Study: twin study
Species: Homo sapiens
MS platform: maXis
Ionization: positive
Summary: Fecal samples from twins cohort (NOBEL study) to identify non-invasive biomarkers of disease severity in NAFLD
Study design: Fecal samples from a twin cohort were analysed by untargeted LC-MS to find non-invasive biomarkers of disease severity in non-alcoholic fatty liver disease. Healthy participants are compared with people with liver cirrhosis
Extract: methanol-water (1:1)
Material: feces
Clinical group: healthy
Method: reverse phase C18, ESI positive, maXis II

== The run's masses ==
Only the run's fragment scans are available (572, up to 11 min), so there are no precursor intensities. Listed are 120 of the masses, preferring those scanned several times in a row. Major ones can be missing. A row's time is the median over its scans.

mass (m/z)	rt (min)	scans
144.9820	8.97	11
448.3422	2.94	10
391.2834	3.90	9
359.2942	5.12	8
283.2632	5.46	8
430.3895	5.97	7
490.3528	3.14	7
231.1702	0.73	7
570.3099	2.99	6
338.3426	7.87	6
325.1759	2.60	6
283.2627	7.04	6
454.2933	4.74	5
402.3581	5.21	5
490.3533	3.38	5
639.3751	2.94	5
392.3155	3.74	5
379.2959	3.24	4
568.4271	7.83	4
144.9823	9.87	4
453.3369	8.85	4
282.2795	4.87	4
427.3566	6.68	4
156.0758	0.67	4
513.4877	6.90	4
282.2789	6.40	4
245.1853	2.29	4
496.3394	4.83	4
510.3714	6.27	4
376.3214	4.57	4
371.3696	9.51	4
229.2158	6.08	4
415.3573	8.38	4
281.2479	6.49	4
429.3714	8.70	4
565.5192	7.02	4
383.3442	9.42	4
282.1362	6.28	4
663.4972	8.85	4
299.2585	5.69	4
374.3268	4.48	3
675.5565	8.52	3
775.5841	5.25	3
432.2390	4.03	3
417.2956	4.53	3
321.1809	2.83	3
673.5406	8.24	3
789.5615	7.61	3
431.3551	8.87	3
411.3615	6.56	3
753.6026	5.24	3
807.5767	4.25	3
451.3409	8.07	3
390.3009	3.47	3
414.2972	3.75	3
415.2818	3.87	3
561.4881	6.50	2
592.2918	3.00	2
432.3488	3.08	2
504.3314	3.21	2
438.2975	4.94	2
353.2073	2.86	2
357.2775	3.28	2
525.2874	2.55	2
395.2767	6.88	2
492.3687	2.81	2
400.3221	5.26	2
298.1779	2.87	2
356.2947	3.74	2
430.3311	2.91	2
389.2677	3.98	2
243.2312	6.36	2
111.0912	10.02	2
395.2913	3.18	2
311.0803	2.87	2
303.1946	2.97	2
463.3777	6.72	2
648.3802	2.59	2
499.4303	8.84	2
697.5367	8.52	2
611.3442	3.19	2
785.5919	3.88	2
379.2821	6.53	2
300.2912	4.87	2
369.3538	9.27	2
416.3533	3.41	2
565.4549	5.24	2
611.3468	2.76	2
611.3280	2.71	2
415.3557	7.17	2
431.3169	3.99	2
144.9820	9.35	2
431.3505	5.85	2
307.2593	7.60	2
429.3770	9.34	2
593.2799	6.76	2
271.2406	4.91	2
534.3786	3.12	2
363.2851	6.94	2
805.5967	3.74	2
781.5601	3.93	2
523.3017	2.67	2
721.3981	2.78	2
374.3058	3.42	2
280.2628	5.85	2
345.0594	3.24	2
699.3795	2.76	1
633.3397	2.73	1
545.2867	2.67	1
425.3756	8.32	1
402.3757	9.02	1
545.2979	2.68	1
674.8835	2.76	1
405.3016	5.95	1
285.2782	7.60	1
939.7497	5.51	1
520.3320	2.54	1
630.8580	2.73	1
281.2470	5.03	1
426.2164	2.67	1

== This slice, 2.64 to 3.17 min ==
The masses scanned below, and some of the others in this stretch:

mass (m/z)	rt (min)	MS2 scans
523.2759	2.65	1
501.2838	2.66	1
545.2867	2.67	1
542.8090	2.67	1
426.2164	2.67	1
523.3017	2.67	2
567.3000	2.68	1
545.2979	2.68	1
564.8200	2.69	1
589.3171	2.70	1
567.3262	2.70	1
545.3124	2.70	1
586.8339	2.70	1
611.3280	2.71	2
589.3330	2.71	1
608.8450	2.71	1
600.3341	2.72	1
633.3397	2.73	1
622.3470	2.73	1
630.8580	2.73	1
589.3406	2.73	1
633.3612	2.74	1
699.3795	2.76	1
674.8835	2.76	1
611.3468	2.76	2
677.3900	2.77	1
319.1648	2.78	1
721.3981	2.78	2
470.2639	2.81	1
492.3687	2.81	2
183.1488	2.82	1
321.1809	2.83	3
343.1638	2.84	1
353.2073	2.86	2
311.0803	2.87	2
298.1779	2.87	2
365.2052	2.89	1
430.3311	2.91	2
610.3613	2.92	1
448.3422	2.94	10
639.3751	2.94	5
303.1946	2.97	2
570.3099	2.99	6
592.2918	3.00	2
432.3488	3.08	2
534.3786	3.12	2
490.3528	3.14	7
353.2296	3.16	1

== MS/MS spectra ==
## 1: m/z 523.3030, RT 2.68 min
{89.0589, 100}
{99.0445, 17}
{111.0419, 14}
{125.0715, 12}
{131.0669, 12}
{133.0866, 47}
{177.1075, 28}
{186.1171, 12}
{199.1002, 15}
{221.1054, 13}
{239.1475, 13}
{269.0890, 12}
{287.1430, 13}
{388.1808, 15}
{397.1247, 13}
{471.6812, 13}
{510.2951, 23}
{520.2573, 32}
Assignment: Ion formula probably C30H44NaO6+.

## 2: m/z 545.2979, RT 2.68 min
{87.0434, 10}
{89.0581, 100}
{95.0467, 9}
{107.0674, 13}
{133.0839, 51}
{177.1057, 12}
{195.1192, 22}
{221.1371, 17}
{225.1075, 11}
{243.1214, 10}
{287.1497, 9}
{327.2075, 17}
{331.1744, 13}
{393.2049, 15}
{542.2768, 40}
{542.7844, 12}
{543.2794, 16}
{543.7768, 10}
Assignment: Small ions: 87.0434 C4H7O2+.

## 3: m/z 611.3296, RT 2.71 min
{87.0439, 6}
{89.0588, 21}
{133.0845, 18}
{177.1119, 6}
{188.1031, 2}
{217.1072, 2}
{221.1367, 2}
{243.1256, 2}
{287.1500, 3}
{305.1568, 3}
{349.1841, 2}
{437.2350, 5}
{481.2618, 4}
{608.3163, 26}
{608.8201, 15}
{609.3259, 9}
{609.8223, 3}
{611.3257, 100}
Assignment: Small ions: 89.0588 C4H9O2+, 87.0439 C4H7O2+.

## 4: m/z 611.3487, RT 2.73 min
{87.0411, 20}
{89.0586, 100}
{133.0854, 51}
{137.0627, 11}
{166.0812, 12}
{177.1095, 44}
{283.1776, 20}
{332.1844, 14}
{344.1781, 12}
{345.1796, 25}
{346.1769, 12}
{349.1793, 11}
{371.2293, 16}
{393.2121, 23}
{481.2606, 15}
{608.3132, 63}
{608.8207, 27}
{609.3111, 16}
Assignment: Small ions: 133.0854 C6H13O3+, 89.0586 C4H9O2+.

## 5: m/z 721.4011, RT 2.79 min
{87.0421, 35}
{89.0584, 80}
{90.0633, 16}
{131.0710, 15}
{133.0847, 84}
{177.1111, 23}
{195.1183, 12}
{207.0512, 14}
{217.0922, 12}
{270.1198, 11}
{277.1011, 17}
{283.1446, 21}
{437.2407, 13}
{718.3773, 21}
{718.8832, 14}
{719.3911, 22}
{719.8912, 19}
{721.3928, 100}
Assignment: Small ions: 89.0584 C4H9O2+.

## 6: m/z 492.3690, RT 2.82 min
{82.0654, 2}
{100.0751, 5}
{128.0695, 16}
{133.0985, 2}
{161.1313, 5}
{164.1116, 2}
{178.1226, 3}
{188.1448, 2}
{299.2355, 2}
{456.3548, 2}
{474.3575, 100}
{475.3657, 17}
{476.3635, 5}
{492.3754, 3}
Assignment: C29H50NO5+; most likely C29H49NO5 as [M+H]+. No structure assigned. Estimated probability 0.88. Class: Steroids and steroid derivatives.
Assigned peaks:
- 475.3657 C29H49NO4+•
- 474.3575 C29H48NO4+ (loss of H2O)
- 161.1313 C12H17+
- 128.0695 C6H10NO2+
- 100.0751 C5H10NO+

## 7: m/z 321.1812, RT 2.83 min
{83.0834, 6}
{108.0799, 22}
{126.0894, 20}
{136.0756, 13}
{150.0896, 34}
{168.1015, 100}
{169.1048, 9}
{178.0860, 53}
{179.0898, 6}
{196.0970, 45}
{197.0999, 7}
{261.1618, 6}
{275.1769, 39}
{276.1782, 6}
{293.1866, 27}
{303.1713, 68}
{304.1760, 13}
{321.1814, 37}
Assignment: C17H25N2O4+; most likely C17H24N2O4 as [M+H]+. No structure assigned. A better scan would help confirm this. Estimated probability 0.81.
Assigned peaks:
- 321.1814 C17H25N2O4+ (precursor)
- 196.0970 C10H14NO3+
- 178.0860 C10H12NO2+
- 168.1015 C9H14NO2+
- 150.0896 C9H12NO+
- 136.0756 C8H10NO+
- 108.0799 C7H10N+

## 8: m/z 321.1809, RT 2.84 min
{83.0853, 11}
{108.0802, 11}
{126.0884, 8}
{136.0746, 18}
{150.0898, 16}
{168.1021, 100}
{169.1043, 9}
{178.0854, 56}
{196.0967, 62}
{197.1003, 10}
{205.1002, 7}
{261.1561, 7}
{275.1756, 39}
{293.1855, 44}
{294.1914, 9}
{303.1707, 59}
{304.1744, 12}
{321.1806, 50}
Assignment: C17H25N2O4+; most likely C17H24N2O4 as [M+H]+. No structure assigned. Estimated probability 0.92.
Assigned peaks:
- 321.1806 C17H25N2O4+ (precursor)
- 293.1855 C16H25N2O3+ (loss of CO)
- 275.1756 C16H23N2O2+ (loss of CH2O2)
- 205.1002 C16H13+
- 196.0967 C10H14NO3+
- 178.0854 C10H12NO2+
- 150.0898 C9H12NO+
- 136.0746 C8H10NO+
- 108.0802 C7H10N+
- 83.0853 C6H11+

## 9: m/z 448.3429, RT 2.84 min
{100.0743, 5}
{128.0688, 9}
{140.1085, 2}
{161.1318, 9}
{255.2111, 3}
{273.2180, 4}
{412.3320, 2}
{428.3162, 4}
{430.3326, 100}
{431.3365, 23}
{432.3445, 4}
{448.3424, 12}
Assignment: Composition C27H46NO4+; not identified further.

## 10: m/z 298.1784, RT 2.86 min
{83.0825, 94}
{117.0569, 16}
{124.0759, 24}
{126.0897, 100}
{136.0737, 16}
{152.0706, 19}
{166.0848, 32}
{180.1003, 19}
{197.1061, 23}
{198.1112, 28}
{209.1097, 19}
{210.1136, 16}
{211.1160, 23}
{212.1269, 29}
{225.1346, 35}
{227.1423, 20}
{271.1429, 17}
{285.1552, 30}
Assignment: Ion formula probably C19H24NO2+. A better scan would help confirm this. Much of the strong signal is not assigned to this ion.

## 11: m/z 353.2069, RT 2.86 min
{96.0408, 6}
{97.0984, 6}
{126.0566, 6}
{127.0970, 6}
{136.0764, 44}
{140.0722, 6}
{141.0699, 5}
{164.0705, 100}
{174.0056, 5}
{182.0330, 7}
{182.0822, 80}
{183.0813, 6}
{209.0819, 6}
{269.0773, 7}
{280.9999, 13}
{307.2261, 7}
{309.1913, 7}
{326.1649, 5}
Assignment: C18H29N2O5+; most likely C18H28N2O5 as [M+H]+. No structure assigned. A better scan would help confirm this. Estimated probability 0.71.
Assigned peaks:
- 182.0822 C12H10N2+•
- 164.0705 C9H10NO2+
- 141.0699 C11H9+

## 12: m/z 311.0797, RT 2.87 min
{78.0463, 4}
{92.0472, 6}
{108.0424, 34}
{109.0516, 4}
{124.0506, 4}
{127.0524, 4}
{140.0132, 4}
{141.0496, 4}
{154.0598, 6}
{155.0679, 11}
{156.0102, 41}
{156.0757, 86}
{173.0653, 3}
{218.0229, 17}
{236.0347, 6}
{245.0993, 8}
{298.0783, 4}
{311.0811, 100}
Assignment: [M+H]+ of C12H14N4O4S, probably Sulfadimethoxine, COc1cc(NS(=O)(=O)c2ccc(N)cc2)nc(OC)n1. Estimated probability 0.76. Class: Benzene and substituted derivatives.
Ranked candidates for C12H14N4O4S [M+H]+:
- 76% Sulfadimethoxine, COc1cc(NS(=O)(=O)c2ccc(N)cc2)nc(OC)n1
- 9% sulphamoprine, COc1cc(OC)nc(NS(=O)(=O)c2ccc(N)cc2)n1
- 5% Sulfadoxine, COc1ncnc(NS(=O)(=O)c2ccc(N)cc2)c1OC
- 10% something else
Assigned peaks:
- 311.0811 C12H15N4O4S+ (precursor)
- 218.0229 C6H8N3O4S+ (*S(=O)(=O)Nc1cc(OC)nc(OC)n1)
- 173.0653 C5H9N4O3+
- 156.0757 C6H10N3O2+ (*Nc1cc(OC)nc(OC)n1)
- 156.0102 C6H6NO2S+ (*S(=O)(=O)c1ccc(N)cc1)
- 155.0679 C6H9N3O2+•
- 154.0598 C6H8N3O2+ (*Nc1cc(OC)nc(OC)n1)
- 124.0506 C5H6N3O+
- 108.0424 C4H4N4+•

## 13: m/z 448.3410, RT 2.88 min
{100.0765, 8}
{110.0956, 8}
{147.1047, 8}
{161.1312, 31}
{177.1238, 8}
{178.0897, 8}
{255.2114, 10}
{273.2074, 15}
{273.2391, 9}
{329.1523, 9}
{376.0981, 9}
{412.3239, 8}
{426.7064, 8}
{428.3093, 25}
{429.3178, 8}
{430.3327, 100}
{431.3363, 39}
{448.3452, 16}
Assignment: Composition C27H46NO4+; not identified further. A better scan would help confirm this.

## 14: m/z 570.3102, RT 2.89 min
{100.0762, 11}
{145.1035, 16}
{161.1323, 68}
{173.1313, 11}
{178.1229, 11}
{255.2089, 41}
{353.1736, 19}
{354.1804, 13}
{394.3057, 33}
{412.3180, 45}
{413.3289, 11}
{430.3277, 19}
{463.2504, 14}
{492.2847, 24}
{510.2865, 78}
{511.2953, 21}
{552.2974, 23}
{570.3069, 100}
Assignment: C29H48NO8S+; most likely C29H47NO8S as [M+H]+. No structure assigned. Estimated probability 0.87.
Assigned peaks:
- 570.3069 C29H48NO8S+ (precursor)
- 552.2974 C29H46NO7S+ (loss of H2O)
- 511.2953 C27H45NO6S+•
- 510.2865 C27H44NO6S+ (loss of C2H4O2)
- 492.2847 C28H44O5S+•
- 463.2504 C26H39O5S+
- 430.3277 C27H44NO3+
- 412.3180 C27H42NO2+
- 255.2089 C19H27+
- 173.1313 C13H17+
- 161.1323 C12H17+
- 145.1035 C8H17S+

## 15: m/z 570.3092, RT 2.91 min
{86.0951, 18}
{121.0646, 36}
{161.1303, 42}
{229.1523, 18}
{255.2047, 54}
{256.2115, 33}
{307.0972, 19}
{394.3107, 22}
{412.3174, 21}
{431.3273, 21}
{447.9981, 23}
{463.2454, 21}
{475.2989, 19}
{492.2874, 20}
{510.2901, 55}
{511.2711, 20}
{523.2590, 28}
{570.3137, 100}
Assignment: Small ions: 121.0646 C8H9O+, 86.0951 C5H12N+.

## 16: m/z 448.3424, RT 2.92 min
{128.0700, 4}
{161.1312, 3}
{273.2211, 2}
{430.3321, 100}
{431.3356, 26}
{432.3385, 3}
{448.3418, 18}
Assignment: Composition C27H46NO4+; not identified further.

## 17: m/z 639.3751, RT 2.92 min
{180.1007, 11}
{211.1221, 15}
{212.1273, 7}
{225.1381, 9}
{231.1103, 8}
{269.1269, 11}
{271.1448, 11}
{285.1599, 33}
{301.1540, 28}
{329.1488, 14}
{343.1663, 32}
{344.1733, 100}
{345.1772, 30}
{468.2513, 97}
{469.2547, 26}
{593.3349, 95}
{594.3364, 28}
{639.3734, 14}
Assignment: Ion formula probably C35H51N4O7+. A better scan would help confirm this.

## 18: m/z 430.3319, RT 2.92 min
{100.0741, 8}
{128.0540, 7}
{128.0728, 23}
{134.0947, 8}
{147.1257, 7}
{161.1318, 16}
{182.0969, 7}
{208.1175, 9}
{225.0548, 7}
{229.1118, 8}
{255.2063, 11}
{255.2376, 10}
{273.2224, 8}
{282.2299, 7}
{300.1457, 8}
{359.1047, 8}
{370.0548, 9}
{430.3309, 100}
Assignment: Composition C27H44NO3+; not identified further. A better scan would help confirm this.

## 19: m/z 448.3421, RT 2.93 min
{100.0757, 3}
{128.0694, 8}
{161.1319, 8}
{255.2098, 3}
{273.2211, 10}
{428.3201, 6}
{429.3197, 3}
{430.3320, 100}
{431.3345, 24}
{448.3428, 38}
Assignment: Composition C27H46NO4+; not identified further.

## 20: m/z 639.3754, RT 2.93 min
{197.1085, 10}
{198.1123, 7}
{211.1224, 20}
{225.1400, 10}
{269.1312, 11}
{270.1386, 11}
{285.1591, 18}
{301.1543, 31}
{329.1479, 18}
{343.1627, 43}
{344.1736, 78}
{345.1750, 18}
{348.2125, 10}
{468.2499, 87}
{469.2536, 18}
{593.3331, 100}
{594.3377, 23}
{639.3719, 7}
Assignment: Ion formula probably C35H51N4O7+. A better scan would help confirm this. Estimated probability 0.75.
Assigned peaks:
- 639.3719 C35H51N4O7+ (precursor)
- 593.3331 C33H45N4O6+ (loss of C2H6O)
- 468.2499 C28H36O6+•
- 344.1736 C22H22N3O+
- 343.1627 C19H23N2O4+
- 329.1479 C18H21N2O4+
- 301.1543 C17H21N2O3+
- 285.1591 C17H21N2O2+
- 270.1386 C21H18+•
- 211.1224 C14H15N2+
- 198.1123 C10H16NO3+

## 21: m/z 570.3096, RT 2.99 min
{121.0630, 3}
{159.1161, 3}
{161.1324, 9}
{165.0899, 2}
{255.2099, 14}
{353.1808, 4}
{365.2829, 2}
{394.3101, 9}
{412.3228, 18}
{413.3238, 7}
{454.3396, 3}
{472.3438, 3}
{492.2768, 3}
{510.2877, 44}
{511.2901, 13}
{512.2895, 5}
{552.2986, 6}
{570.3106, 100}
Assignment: C29H48NO8S+; most likely C29H47NO8S as [M+H]+. No structure assigned. Estimated probability 0.88.
Assigned peaks:
- 570.3106 C29H48NO8S+ (precursor)
- 552.2986 C29H46NO7S+ (loss of H2O)
- 510.2877 C27H44NO6S+ (loss of C2H4O2)
- 492.2768 C27H42NO5S+ (loss of C2H6O3)
- 353.1808 C18H27NO6+•
- 255.2099 C19H27+
- 165.0899 C10H13O2+
- 161.1324 C12H17+
- 159.1161 C12H15+

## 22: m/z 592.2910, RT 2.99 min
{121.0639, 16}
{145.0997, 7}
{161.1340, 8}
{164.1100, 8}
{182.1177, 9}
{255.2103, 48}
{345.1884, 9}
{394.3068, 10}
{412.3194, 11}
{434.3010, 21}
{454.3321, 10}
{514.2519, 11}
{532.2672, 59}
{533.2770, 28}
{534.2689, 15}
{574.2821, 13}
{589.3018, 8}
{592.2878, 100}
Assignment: Elutes with scan 14, and the two masses fit one molecule, C29H47NO8S, as [M+H]+ there and [M+Na]+ here. So this ion is probably C29H47NNaO8S+.
Assigned peaks:
- 592.2878 C29H47NNaO8S+ (precursor)
- 532.2672 C27H43NNaO6S+ (loss of C2H4O2)
- 434.3010 C27H41NNaO2+
- 255.2103 C19H27+
- 182.1177 C10H16NO2+
- 164.1100 C7H18NOS+
- 161.1340 C9H21S+
- 145.0997 C11H13+
- 121.0639 C8H9O+

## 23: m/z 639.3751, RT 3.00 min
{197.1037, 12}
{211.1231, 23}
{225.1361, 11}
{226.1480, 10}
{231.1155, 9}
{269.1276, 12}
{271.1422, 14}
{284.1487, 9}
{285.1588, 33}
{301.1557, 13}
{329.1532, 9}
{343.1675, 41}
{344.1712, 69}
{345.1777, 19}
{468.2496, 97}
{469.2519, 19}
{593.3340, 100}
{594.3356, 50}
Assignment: C35H51N4O7+; most likely C35H50N4O7 as [M+H]+. No structure assigned. Estimated probability 0.88. Class: Tetrapyrroles and derivatives.
Assigned peaks:
- 468.2496 C26H34N3O5+
- 345.1777 C19H25N2O4+
- 344.1712 C19H24N2O4+•
- 343.1675 C24H23O2+
- 329.1532 C23H21O2+
- 285.1588 C17H21N2O2+
- 284.1487 C14H22NO5+
- 271.1422 C16H19N2O2+
- 269.1276 C16H17N2O2+
- 231.1155 C18H15+
- 225.1361 C15H17N2+
- 211.1231 C14H15N2+
- 197.1037 C10H15NO3+•

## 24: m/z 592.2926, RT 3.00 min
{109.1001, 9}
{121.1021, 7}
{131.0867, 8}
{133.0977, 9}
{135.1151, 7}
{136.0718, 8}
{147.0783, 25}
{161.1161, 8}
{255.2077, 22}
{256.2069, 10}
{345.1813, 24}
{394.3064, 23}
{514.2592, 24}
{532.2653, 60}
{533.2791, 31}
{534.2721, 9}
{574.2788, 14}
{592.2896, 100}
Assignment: Appears at about the same time as scan 14, and together they fit one molecule, C29H47NO8S, as [M+H]+ there and [M+Na]+ here. The ion is then C29H47NNaO8S+.
Assigned peaks:
- 592.2896 C29H47NNaO8S+ (precursor)
- 574.2788 C29H45NNaO7S+ (loss of H2O)
- 533.2791 C29H43NO6S+•
- 532.2653 C27H43NNaO6S+ (loss of C2H4O2)
- 256.2069 C15H30NS+
- 161.1161 C8H17O3+
- 136.0718 C6H11NNaO+
- 135.1151 C10H15+
- 109.1001 C8H13+

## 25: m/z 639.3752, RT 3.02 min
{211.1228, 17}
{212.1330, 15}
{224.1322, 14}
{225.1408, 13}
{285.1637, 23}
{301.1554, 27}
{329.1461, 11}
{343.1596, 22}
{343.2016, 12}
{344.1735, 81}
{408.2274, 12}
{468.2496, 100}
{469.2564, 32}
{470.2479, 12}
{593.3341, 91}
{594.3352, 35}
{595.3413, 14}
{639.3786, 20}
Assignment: C35H51N4O7+; most likely C35H50N4O7 as [M+H]+. No structure assigned. A better scan would help confirm this. Estimated probability 0.87.
Assigned peaks:
- 639.3786 C35H51N4O7+ (precursor)
- 470.2479 C25H34N4O5+•
- 469.2564 C28H37O6+
- 468.2496 C26H34N3O5+
- 408.2274 C24H30N3O3+
- 344.1735 C22H22N3O+
- 343.1596 C14H23N4O6+
- 329.1461 C18H21N2O4+
- 211.1228 C14H15N2+

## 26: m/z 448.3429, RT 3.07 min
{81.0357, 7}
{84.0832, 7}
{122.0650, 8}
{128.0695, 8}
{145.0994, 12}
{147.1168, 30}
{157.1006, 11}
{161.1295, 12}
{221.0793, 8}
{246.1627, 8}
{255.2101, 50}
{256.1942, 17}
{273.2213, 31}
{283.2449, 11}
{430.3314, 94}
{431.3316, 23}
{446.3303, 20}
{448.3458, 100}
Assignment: Losses from the precursor: H2O to 430.3314. Tentative formulas, best first: C27H46NO4+ 0.92. If right, neutral C27H45NO4, [M+H]+. Under C27H46NO4+: peaks explained: 430.3314 C27H44NO3+, 273.2213 C19H29O+, 255.2101 C19H27+, 221.0793 C12H13O4+, 157.1006 C12H13+, 147.1168 C11H15+, 145.0994 C11H13+, 128.0695 C6H10NO2+.

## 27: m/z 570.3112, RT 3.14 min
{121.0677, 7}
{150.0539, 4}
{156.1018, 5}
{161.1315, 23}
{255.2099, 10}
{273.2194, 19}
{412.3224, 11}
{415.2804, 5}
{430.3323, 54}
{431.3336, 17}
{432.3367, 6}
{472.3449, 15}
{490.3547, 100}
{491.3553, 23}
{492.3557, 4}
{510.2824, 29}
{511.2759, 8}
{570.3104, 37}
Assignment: Ion formula probably C29H48NO8S+. A better scan would help confirm this.

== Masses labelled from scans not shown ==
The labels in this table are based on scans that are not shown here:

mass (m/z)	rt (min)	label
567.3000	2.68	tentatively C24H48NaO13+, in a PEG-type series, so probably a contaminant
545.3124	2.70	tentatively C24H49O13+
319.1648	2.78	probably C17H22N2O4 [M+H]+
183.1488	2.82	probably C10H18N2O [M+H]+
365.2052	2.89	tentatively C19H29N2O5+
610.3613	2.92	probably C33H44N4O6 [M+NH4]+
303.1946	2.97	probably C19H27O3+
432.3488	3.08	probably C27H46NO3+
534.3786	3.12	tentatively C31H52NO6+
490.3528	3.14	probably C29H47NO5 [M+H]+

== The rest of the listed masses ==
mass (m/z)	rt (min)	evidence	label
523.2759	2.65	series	probably a PEG-type polymer or detergent, one of a series with steps of C2H4O
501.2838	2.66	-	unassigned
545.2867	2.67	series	probably a PEG-type polymer or detergent, one of a series with steps of C2H4O
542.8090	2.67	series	probably a PEG-type polymer or detergent, one of a series with steps of C2H4O
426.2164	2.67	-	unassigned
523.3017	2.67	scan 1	tentatively C30H44NaO6+
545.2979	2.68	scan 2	unassigned
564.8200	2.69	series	probably a PEG-type polymer or detergent, one of a series with steps of C2H4O
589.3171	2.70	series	probably a PEG-type polymer or detergent, one of a series with steps of C2H4O
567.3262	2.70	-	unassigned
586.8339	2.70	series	probably a PEG-type polymer or detergent, one of a series with steps of C2H4O
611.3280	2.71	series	probably a PEG-type polymer or detergent, one of a series with steps of C2H4O
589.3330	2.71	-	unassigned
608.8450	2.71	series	probably a PEG-type polymer or detergent, one of a series with steps of C2H4O
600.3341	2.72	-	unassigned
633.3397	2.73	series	probably a PEG-type polymer or detergent, one of a series with steps of C2H4O
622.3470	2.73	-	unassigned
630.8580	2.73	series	probably a PEG-type polymer or detergent, one of a series with steps of C2H4O
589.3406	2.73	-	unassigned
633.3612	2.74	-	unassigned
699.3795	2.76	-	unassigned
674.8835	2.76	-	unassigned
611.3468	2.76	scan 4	unassigned
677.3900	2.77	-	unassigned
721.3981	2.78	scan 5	unassigned
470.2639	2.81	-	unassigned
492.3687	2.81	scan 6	probably C29H49NO5 [M+H]+
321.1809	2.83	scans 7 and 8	probably C17H24N2O4 [M+H]+
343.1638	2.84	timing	probably [M+Na]+ of the molecule that gives 321.1809 (C17H24N2O4)
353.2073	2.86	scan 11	probably C18H28N2O5 [M+H]+
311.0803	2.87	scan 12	likely Sulfadimethoxine, C12H14N4O4S [M+H]+, often an added standard
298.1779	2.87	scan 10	tentatively C19H24NO2+ (the spectrum may be mixed)
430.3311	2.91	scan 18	probably C27H44NO3+
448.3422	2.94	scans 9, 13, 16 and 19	probably C27H46NO4+
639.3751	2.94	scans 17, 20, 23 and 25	probably C35H50N4O7 [M+H]+
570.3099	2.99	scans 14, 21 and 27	probably C29H47NO8S [M+H]+
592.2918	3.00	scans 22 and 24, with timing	probably [M+Na]+ of the molecule that gives 570.3099 (C29H47NO8S)
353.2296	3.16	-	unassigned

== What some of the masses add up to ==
- At 2.83 min, 2 masses probably come from one molecule, C17H24N2O4: 321.1809 [M+H]+ and 343.1638 [M+Na]+.
- At 2.99 min, 2 masses probably come from one molecule, C29H47NO8S: 570.3099 [M+H]+ and 592.2918 [M+Na]+.